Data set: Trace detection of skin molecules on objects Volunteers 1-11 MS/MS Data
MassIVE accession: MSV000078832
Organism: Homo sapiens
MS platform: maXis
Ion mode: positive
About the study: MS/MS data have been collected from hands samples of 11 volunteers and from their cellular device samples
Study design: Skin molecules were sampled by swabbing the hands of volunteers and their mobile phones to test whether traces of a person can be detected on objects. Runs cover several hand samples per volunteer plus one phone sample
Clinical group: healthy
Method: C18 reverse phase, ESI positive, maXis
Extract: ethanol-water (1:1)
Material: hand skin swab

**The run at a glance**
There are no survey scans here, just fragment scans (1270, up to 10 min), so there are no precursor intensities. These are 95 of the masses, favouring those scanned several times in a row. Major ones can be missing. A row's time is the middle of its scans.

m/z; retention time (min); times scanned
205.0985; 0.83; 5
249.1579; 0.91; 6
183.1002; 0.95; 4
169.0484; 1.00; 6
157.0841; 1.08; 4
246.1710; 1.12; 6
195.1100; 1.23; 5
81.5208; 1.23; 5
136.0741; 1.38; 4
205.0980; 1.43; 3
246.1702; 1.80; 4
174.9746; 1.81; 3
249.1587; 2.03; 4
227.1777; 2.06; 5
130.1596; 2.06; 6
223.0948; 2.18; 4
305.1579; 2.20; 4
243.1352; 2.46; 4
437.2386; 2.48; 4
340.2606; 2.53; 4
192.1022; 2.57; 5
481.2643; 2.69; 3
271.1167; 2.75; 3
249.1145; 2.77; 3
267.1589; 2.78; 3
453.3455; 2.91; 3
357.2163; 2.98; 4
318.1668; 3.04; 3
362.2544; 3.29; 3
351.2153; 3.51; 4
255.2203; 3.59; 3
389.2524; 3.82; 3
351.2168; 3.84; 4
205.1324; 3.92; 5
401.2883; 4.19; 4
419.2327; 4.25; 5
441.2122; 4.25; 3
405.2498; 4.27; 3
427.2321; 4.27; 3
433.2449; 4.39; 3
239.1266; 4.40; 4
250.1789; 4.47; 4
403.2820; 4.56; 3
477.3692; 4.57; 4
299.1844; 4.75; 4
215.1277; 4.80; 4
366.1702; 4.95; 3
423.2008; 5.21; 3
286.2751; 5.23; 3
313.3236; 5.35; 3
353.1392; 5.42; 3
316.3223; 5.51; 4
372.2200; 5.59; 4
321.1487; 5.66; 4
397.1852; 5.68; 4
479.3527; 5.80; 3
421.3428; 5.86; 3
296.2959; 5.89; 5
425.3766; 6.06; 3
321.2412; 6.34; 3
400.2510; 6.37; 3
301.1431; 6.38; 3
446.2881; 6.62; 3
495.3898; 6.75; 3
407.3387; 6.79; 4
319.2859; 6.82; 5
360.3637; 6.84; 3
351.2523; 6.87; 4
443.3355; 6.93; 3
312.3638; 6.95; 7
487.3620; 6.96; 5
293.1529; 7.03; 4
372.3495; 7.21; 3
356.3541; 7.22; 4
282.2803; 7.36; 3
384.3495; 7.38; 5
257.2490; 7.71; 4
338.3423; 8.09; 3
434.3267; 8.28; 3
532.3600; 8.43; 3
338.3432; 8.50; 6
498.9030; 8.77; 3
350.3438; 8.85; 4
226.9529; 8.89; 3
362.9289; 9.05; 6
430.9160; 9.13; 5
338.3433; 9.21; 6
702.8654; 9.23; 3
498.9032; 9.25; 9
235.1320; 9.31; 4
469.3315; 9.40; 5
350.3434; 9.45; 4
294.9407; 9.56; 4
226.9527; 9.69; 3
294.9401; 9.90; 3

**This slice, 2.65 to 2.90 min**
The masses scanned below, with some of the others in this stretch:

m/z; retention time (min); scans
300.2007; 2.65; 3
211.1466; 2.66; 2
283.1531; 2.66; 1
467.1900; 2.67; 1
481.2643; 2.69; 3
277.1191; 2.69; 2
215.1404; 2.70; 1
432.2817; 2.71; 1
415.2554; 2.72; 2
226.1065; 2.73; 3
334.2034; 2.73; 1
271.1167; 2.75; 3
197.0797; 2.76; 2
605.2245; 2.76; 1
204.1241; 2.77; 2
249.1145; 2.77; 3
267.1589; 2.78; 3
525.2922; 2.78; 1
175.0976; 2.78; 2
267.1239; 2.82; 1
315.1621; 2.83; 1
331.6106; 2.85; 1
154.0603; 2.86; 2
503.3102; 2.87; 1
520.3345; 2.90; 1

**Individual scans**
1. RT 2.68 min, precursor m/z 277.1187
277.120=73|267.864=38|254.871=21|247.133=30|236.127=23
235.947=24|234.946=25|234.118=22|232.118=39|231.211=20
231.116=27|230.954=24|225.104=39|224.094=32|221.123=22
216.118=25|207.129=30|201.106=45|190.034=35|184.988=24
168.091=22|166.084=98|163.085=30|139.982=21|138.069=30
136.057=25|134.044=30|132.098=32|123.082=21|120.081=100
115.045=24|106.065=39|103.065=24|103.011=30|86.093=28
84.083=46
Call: Small ions: 120.081 C8H10N+, 106.065 C7H8N+.

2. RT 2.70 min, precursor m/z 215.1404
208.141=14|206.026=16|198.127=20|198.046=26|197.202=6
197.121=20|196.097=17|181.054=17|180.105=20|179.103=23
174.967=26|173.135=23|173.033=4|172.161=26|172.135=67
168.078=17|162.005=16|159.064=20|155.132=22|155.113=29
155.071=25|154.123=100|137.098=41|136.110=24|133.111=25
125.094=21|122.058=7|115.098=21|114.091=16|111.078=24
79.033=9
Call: Ion formula probably C10H19N2O3+.

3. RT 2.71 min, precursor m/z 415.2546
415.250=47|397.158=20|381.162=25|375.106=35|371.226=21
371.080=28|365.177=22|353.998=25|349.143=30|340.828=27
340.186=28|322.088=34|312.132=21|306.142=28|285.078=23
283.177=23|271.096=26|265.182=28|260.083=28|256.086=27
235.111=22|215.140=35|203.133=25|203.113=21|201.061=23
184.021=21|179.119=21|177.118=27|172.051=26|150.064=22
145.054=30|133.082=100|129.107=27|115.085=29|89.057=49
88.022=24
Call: Ion formula probably C18H39O10+. A better scan would help confirm this. Some main peaks are unassigned, so the spectrum may be mixed.

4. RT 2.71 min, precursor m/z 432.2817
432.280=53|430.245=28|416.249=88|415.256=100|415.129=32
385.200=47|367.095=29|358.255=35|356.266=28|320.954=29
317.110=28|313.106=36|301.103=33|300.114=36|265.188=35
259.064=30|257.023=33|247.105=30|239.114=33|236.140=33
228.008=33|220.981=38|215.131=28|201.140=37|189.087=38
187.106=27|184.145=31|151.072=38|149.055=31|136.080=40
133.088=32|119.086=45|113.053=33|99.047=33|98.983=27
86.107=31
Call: Ion formula probably C18H42NO10+. The call may need more than this one scan. Some main peaks are unassigned, so the spectrum may be mixed.

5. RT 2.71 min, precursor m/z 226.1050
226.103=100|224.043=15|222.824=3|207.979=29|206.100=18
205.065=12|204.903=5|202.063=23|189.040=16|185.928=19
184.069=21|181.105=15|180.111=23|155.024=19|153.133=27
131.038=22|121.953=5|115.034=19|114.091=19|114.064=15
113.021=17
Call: Ion formula probably C9H17NNaO4+. Another ion of the same compound would help confirm this.

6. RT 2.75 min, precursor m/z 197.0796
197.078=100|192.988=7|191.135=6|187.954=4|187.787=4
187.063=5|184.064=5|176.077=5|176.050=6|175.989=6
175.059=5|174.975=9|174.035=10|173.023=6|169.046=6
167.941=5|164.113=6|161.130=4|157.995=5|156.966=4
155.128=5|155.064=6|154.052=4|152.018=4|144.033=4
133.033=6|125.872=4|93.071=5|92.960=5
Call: Ion formula C8H14NaO4+; adduct and structure open. Another ion of the same compound would help confirm this.

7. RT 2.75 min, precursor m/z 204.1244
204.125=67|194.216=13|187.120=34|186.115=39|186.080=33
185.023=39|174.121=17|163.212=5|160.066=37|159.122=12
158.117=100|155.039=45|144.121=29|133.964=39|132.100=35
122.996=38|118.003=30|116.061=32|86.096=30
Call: Mass differences fit CH2O2 to 158.117. Small ions: 86.096 C5H12N+.

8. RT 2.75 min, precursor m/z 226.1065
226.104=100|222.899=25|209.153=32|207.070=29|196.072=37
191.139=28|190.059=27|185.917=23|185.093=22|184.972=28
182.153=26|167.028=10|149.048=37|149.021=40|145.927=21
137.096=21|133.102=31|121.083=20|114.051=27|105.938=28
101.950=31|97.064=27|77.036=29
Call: Ion formula probably C9H17NNaO4+. Another ion of the same compound would help confirm this. Some main peaks are unassigned, so the spectrum may be mixed.

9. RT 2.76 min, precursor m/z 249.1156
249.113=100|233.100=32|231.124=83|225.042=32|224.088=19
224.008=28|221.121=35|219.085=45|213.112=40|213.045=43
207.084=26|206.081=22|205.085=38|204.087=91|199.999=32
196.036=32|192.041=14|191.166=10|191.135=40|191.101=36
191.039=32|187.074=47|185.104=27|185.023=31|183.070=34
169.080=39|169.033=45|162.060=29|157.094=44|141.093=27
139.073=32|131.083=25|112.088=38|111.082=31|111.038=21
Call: Ion formula probably C14H17O4+. A better scan would help confirm this. Some main peaks are unassigned, so the spectrum may be mixed.

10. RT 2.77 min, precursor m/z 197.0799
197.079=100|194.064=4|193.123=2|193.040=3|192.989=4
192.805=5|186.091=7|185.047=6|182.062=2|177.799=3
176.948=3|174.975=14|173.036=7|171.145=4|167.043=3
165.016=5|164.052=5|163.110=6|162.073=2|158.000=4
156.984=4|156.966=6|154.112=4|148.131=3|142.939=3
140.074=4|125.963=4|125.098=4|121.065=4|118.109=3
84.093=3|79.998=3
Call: Ion formula C8H14NaO4+; adduct and structure open. Another ion of the same compound would help confirm this.

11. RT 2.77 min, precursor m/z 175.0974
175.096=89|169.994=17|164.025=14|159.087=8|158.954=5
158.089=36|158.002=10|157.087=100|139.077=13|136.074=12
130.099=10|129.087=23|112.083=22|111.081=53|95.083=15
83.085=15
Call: Ion formula C8H15O4+; adduct and structure open. A better scan would help confirm this.

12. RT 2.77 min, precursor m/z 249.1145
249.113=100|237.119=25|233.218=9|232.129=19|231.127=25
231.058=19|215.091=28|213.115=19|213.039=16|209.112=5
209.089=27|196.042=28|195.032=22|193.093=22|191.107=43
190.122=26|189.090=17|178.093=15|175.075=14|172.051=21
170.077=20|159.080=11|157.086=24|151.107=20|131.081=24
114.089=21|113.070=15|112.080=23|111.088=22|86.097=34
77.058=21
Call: Small ions: 151.107 C5H15N2O3+.

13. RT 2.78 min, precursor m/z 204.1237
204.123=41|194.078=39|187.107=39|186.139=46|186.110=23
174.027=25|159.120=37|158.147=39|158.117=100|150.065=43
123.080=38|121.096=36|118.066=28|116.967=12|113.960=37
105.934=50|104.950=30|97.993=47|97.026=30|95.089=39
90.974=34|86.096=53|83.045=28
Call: Ion formula probably C9H18NO4+. Some main peaks are unassigned, so the spectrum may be mixed.

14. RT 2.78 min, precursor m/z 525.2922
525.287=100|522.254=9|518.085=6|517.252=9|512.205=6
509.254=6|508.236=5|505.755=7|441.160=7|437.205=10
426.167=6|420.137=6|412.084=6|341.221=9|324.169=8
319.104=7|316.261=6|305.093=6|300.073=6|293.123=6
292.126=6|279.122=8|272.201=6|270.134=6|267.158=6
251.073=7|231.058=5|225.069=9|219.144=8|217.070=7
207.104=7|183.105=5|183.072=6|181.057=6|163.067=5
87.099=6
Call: Ion formula probably C22H46NaO12+. Another ion of the same compound would help confirm this.

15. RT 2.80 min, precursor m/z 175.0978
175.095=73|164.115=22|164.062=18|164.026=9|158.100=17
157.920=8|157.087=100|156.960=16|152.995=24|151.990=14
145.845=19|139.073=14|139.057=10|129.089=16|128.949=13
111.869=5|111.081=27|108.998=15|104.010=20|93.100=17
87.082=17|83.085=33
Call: C8H15O4+; most likely C8H14O4 as [M+H]+. No structure assigned.

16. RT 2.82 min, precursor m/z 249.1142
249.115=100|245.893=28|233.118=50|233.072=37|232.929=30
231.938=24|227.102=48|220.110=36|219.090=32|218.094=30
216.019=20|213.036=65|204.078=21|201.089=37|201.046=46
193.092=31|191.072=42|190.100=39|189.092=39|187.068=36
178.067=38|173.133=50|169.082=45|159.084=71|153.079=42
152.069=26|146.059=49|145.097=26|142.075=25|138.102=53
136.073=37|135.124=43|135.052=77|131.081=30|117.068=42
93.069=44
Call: Small ions: 173.133 C13H17+.

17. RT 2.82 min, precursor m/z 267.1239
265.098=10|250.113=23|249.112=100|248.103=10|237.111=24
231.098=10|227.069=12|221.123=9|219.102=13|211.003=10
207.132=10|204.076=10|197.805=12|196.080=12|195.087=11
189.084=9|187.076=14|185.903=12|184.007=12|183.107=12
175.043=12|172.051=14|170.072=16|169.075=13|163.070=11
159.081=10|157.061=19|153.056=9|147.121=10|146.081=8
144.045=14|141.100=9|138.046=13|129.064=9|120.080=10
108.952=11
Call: Ion formula probably C14H19O5+. Another ion of the same compound would help confirm this.

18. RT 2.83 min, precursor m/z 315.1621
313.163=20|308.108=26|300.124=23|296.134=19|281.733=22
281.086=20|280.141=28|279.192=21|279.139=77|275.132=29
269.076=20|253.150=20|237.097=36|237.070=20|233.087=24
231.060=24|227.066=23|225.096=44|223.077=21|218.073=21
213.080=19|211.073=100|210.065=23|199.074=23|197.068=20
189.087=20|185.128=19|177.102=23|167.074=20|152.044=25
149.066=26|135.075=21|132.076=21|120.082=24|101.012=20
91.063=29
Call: Mass differences fit 2 H2O to 279.139. Small ions: 120.082 C8H10N+.

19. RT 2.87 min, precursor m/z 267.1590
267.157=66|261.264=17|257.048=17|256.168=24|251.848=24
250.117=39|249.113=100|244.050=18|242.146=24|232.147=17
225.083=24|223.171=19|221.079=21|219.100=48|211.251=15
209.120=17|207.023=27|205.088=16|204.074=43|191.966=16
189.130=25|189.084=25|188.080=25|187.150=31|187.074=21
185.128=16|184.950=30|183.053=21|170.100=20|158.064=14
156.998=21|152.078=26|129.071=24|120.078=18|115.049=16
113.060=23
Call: Small ions: 113.060 C6H9O2+.

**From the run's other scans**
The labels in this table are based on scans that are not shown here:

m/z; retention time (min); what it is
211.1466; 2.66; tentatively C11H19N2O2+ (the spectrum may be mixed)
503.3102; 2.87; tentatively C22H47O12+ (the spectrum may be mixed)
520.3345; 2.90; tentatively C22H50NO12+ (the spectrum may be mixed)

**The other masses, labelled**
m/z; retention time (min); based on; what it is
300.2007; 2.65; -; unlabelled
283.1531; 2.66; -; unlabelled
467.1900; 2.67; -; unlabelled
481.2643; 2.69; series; likely a PEG-type polymer or detergent, in a series 44.026 Da apart in neutral mass
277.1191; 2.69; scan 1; unlabelled
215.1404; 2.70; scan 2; tentatively C10H19N2O3+
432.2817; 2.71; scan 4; tentatively C18H42NO10+ (the spectrum may be mixed)
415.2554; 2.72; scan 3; tentatively C18H39O10+ (the spectrum may be mixed)
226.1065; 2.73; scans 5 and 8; tentatively C9H17NNaO4+
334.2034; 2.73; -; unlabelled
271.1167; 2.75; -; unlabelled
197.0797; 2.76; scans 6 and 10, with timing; probably [M+Na]+ of the molecule that gives 175.0976 (C8H14O4)
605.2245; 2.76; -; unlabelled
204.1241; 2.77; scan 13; tentatively C9H18NO4+ (the spectrum may be mixed)
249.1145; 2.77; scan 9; tentatively C14H17O4+ (the spectrum may be mixed)
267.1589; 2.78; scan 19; unlabelled
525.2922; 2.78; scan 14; tentatively C22H46NaO12+, in a PEG-type series, so probably a contaminant
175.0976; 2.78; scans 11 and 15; probably C8H14O4 [M+H]+
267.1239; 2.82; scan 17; tentatively C14H19O5+
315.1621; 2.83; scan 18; unlabelled
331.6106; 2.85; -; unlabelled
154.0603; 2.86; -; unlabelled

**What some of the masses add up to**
- At 2.78 min, 2 masses probably come from one molecule, C8H14O4: 175.0976 [M+H]+ and 197.0797 [M+Na]+.